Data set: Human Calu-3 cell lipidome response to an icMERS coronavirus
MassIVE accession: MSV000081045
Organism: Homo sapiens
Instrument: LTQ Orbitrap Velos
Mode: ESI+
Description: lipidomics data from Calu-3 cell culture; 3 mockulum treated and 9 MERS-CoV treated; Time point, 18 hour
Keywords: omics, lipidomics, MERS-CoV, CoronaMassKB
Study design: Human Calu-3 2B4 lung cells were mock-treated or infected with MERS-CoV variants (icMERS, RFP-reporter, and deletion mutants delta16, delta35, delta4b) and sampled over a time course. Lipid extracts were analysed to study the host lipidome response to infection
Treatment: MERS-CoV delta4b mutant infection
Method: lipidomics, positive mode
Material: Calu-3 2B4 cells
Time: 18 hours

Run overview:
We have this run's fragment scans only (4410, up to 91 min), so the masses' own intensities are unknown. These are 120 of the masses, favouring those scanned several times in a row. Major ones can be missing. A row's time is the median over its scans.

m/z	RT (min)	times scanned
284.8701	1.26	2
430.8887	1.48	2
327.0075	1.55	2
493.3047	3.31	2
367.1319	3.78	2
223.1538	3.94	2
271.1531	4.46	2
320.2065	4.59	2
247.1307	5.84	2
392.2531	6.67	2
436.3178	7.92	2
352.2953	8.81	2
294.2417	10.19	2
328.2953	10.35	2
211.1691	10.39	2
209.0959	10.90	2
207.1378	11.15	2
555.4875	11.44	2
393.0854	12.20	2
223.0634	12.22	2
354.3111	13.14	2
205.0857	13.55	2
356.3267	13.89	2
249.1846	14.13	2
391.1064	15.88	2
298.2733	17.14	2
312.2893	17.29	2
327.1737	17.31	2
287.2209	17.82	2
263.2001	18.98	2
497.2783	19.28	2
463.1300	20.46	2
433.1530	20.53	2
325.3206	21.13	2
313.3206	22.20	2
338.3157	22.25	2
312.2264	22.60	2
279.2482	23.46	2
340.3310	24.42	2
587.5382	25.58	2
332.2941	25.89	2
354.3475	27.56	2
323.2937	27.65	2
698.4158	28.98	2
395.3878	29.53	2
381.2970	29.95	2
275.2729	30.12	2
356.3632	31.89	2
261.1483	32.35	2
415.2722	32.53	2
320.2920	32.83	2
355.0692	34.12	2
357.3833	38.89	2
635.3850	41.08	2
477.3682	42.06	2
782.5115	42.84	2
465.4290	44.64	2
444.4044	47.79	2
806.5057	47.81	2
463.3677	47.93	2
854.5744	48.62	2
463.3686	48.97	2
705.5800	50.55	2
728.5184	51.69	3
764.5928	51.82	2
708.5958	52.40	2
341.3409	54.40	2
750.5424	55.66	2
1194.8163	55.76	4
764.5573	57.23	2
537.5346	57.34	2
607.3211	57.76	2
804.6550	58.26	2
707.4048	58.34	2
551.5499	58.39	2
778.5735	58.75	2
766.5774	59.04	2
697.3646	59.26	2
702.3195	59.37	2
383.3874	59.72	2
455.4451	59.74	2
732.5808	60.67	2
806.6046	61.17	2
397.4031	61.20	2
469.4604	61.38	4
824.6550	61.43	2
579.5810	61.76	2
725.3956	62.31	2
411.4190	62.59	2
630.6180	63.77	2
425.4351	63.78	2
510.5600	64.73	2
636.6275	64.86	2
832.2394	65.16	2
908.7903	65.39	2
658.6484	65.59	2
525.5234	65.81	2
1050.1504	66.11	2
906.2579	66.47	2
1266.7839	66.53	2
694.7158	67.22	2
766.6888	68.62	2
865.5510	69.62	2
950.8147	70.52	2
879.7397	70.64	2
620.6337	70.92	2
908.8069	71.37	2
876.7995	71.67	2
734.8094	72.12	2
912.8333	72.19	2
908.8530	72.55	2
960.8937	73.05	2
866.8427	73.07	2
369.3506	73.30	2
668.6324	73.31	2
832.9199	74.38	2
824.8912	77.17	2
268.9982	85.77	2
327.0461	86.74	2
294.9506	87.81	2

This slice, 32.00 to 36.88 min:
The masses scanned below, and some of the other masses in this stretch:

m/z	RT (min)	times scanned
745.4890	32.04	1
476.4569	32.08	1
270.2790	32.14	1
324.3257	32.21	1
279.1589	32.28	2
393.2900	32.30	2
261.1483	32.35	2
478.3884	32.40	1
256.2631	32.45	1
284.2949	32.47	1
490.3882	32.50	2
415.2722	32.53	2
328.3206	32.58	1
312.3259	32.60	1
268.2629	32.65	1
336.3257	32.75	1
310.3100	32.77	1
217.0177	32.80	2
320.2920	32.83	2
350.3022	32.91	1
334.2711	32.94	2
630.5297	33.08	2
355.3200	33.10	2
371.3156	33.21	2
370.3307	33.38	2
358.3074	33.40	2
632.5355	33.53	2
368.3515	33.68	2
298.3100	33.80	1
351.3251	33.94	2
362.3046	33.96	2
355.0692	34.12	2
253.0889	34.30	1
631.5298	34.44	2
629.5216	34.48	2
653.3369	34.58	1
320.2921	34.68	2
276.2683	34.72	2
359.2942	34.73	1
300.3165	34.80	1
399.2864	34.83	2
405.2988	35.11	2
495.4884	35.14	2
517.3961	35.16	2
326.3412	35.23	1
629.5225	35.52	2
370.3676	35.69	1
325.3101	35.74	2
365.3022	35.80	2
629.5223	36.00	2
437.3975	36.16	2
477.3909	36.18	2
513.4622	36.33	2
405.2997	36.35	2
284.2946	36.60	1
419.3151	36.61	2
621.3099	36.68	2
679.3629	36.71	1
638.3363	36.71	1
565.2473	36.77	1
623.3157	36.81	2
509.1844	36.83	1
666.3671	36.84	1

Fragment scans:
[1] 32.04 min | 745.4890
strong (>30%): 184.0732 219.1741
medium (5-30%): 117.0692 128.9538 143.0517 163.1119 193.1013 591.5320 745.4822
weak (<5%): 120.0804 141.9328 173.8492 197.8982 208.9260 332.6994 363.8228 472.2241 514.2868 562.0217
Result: By mass alone: 163.1119 C11H15O+, 117.0692 C9H9+. No formula scored well. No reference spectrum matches.

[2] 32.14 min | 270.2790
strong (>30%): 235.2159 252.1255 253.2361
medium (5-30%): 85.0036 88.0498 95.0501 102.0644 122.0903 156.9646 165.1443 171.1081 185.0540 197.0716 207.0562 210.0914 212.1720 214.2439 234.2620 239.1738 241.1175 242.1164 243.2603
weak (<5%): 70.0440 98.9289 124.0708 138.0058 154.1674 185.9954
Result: Tentative composition C17H36NO+. This scan alone may not settle the call. Some main peaks are unassigned, so the spectrum may be mixed.

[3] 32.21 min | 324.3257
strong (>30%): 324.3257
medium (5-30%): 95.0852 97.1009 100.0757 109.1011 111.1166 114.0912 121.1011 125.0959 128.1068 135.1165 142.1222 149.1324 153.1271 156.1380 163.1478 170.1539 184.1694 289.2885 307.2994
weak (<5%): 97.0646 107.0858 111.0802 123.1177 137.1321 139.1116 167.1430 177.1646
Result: C21H42NO+; most likely C21H41NO as [M+H]+. No structure assigned. Estimated probability 0.93.
Fragment ions:
95.0852 C7H11+
97.0646 C6H9O+
97.1009 C7H13+
100.0757 C5H10NO+
107.0858 C8H11+
109.1011 C8H13+
111.0802 C7H11O+
111.1166 C8H15+
114.0912 C6H12NO+
121.1011 C9H13+
123.1177 C9H15+
125.0959 C8H13O+ (loss of C13H29N)
128.1068 C7H14NO+ (loss of C14H28)
135.1165 C10H15+
137.1321 C10H17+ (loss of C11H25NO)
139.1116 C9H15O+ (loss of C12H27N)
142.1222 C8H16NO+ (loss of C13H26)
149.1324 C11H17+
153.1271 C10H17O+ (loss of C11H25N)
156.1380 C9H18NO+ (loss of C12H24)
163.1478 C12H19+
167.1430 C11H19O+ (loss of C10H23N)
170.1539 C10H20NO+ (loss of C11H22)
177.1646 C13H21+
184.1694 C11H22NO+ (loss of C10H20)
289.2885 C21H37+ (loss of H2O + NH3)
307.2994 C21H39O+ (loss of NH3)
324.3257 C21H42NO+ precursor

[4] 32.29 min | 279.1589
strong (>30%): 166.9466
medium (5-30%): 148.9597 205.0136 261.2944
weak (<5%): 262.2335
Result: Composition C16H23O4+; not identified further. This scan alone may not settle the call. Some main peaks are unassigned, so the spectrum may be mixed.

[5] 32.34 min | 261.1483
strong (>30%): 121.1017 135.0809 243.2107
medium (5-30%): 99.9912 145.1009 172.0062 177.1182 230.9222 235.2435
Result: Tentative composition C16H21O3+.

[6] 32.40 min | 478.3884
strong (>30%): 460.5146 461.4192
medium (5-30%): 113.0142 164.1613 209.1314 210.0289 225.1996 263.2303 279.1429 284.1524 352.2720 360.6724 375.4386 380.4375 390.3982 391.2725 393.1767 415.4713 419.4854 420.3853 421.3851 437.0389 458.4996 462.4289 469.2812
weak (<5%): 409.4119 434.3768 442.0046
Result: Tentative composition C29H52NO4+. Some main peaks are unassigned, so the spectrum may be mixed.

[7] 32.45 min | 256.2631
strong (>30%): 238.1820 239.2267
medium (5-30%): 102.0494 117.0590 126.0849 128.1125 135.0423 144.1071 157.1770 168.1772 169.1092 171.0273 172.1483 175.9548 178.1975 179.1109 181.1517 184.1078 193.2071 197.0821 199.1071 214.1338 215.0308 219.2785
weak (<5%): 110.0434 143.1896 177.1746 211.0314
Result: Tentative composition C16H34NO+. Some main peaks are unassigned, so the spectrum may be mixed.

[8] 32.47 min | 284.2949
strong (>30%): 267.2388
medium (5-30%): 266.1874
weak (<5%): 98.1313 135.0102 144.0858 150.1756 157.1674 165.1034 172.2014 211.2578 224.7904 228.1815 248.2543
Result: Tentative composition C18H38NO+. Some main peaks are unassigned, so the spectrum may be mixed.

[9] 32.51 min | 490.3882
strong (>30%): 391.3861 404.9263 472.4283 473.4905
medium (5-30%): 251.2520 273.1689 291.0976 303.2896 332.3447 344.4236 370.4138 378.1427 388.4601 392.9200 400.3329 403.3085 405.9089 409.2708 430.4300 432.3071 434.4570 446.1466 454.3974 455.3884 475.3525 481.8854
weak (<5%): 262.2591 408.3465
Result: Tentative composition C30H52NO4+. Some main peaks are unassigned, so the spectrum may be mixed.

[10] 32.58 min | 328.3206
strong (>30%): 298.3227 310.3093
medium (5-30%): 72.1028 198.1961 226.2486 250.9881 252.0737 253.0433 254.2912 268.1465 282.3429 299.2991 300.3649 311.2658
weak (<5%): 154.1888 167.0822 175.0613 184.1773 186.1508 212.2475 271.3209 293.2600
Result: Neutral losses: H2O to 310.3093. Tentative formulas, best first: C20H42NO2+ 0.78. The first would be C20H41NO2 as [M+H]+. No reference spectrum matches.

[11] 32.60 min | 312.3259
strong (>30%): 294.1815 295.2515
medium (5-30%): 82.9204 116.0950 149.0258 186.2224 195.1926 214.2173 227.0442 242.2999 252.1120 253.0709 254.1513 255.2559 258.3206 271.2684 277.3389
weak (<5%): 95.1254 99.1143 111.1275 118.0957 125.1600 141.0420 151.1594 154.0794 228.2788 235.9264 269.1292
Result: Tentative composition C20H42NO+. This scan alone may not settle the call.

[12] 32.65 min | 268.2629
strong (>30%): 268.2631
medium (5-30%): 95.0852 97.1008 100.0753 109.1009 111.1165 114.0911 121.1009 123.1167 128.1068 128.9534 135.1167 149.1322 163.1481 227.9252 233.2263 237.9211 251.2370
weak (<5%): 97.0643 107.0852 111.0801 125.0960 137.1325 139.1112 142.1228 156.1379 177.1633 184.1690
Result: Probably FA 17:1 amide, C17H33NO, as [M+H]+. Estimated probability 0.79.
Fragment ions:
95.0852 C7H11+ (loss of C10H23NO)
97.0643 C6H9O+ (loss of C11H25N)
97.1008 C7H13+ (loss of C10H21NO)
100.0753 C5H10NO+ (loss of C12H24)
107.0852 C8H11+
109.1009 C8H13+ (loss of C9H21NO)
111.0801 C7H11O+ (loss of C10H23N)
111.1165 C8H15+ (loss of C9H19NO)
114.0911 C6H12NO+ (loss of C11H22)
121.1009 C9H13+
123.1167 C9H15+ (loss of C8H19NO)
125.0960 C8H13O+ (loss of C9H21N)
128.1068 C7H14NO+ (loss of C10H20)
135.1167 C10H15+
137.1325 C10H17+ (loss of C7H17NO)
139.1112 C9H15O+ (loss of C8H19N)
142.1228 C8H16NO+ (loss of C9H18)
156.1379 C9H18NO+ (loss of C8H16)
184.1690 C11H22NO+ (loss of C6H12)
233.2263 C17H29+ (loss of H2O + NH3)
251.2370 C17H31O+ (loss of NH3)
268.2631 C17H34NO+ precursor

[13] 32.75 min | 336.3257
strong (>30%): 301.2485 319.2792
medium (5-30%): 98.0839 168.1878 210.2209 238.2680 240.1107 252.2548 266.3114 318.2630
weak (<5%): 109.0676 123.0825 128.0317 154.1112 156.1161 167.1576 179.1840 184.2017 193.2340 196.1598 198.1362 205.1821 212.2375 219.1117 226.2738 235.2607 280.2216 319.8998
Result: Tentative composition C22H42NO+. This scan alone may not settle the call.

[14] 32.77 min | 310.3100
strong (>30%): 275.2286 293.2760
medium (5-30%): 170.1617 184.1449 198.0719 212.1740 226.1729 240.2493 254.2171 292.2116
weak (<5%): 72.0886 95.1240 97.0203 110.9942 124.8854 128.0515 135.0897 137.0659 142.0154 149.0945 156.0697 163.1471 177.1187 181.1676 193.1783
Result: Tentative composition C20H40NO+. This scan alone may not settle the call. Some main peaks are unassigned, so the spectrum may be mixed.

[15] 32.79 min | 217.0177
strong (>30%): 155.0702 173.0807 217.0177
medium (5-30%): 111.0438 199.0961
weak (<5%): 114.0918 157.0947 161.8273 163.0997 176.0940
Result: By mass alone: 111.0438 C6H7O2+. No formula scored well. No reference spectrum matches.

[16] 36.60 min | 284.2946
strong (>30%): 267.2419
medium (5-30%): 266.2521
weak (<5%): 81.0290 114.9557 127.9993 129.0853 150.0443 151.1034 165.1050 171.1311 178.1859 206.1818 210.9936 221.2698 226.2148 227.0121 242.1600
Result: Tentative composition C18H38NO+. Some main peaks are unassigned, so the spectrum may be mixed.

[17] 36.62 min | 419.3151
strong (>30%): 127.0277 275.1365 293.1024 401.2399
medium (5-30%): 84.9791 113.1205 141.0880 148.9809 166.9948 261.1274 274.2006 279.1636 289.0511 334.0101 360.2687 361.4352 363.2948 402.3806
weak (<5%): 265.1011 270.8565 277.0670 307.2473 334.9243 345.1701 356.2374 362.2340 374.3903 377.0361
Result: Tentative composition C26H43O4+. Some main peaks are unassigned, so the spectrum may be mixed.

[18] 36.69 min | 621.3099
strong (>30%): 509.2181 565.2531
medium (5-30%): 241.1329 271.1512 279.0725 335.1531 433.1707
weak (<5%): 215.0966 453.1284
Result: Composition C33H51O7P2+; not identified further. This scan alone may not settle the call.

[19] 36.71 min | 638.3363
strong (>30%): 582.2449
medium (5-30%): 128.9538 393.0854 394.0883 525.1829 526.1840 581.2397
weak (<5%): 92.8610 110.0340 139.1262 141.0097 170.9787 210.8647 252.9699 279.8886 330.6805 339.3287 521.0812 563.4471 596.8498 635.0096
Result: Tentative composition C33H54NO7P2+. This ion alone may not settle the call. Some main peaks are unassigned, so the spectrum may be mixed.

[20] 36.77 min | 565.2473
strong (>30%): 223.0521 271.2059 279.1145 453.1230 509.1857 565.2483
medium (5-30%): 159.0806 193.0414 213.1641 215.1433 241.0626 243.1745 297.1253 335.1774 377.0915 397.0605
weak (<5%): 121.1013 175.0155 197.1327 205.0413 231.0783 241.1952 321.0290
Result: Tentative composition C29H43O7P2+. Estimated probability 0.58.
Fragment ions:
159.0806 C11H11O+
213.1641 C16H21+
215.1433 C15H19O+
223.0521 C11H12O3P+
241.0626 C11H14O4P+
243.1745 C17H23O+
271.2059 C19H27O+
279.1145 C15H20O3P+
297.1253 C15H22O4P+
335.1774 C19H28O3P+
377.0915 C15H23O7P2+ (loss of C14H20)
397.0605 C17H19O7P2+ (loss of C12H24)
453.1230 C21H27O7P2+ (loss of C8H16)
509.1857 C25H35O7P2+ (loss of C4H8)
565.2483 C29H43O7P2+ precursor

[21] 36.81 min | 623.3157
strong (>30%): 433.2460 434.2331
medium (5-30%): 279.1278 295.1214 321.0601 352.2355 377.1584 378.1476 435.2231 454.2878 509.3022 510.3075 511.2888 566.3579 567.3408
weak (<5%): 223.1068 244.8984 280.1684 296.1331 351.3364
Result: Tentative composition C33H51O7P2+. The selected precursor is its M+2 isotope peak. Estimated probability 0.64.

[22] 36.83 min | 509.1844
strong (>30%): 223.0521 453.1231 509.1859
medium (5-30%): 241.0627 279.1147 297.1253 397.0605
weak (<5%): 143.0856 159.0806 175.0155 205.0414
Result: Reads as metal adduct ion. Estimated probability 0.66.

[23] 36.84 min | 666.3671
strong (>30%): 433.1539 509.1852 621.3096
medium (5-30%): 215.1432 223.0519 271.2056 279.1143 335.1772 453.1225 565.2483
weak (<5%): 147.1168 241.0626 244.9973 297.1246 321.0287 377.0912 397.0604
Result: Neutral losses: C2H7N to 621.3096. Tentative formulas, best first: C35H58NO7P2+ 0.38. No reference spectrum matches.

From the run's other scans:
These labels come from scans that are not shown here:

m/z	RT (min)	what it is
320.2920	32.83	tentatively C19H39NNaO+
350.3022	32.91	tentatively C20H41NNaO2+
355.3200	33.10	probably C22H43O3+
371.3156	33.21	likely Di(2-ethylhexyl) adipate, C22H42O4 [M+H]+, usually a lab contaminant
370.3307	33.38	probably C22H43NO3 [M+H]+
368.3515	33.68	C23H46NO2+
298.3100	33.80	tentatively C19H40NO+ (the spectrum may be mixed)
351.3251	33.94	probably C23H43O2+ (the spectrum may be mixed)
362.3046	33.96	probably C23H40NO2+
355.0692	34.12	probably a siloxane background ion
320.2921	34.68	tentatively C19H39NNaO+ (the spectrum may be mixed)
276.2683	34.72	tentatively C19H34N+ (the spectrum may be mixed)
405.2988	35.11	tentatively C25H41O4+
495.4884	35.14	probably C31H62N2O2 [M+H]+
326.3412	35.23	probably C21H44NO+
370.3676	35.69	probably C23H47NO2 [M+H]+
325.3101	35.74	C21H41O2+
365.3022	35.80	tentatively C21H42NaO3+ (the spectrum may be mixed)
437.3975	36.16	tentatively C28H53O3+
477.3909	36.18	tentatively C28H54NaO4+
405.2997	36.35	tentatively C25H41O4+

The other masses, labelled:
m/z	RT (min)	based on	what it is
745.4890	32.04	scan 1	unassigned
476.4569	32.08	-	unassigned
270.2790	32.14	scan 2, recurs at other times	tentatively C17H36NO+ (the spectrum may be mixed) (perhaps background, or a peak's tail)
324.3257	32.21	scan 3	probably C21H41NO [M+H]+
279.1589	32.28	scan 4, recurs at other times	probably C16H23O4+ (the spectrum may be mixed) (perhaps background, or a peak's tail)
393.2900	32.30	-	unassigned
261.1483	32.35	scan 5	tentatively C16H21O3+
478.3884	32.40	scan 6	tentatively C29H52NO4+ (the spectrum may be mixed)
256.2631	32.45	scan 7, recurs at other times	tentatively C16H34NO+ (the spectrum may be mixed) (perhaps background, or a peak's tail)
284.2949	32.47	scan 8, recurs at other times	tentatively C18H38NO+ (the spectrum may be mixed) (perhaps background, or a peak's tail)
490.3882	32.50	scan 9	tentatively C30H52NO4+ (the spectrum may be mixed)
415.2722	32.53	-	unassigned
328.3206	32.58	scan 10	unassigned
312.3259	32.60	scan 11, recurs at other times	tentatively C20H42NO+ (perhaps background, or a peak's tail)
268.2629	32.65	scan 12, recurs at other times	likely FA 17:1 amide, C17H33NO [M+H]+, usually a lab contaminant (perhaps background, or a peak's tail)
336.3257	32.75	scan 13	tentatively C22H42NO+
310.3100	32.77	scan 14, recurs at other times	tentatively C20H40NO+ (the spectrum may be mixed) (perhaps background, or a peak's tail)
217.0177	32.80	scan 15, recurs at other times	unassigned (perhaps background, or a peak's tail)
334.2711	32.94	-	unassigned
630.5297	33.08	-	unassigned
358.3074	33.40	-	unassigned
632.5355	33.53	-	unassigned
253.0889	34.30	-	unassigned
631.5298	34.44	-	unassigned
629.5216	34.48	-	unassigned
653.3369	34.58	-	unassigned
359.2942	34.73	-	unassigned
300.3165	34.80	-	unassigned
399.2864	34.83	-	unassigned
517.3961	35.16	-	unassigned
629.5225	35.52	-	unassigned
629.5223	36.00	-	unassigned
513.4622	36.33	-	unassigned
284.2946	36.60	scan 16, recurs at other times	tentatively C18H38NO+ (the spectrum may be mixed) (perhaps background, or a peak's tail)
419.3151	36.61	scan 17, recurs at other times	tentatively C26H43O4+ (the spectrum may be mixed) (perhaps background, or a peak's tail)
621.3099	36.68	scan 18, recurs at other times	probably C33H51O7P2+ (perhaps background, or a peak's tail)
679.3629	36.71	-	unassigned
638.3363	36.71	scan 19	tentatively C33H54NO7P2+ (the spectrum may be mixed)
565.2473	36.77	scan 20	tentatively C29H43O7P2+
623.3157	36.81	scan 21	perhaps an isotope peak of C33H51O7P2+
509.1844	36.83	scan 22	probably a metal adduct ion
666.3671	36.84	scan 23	unassigned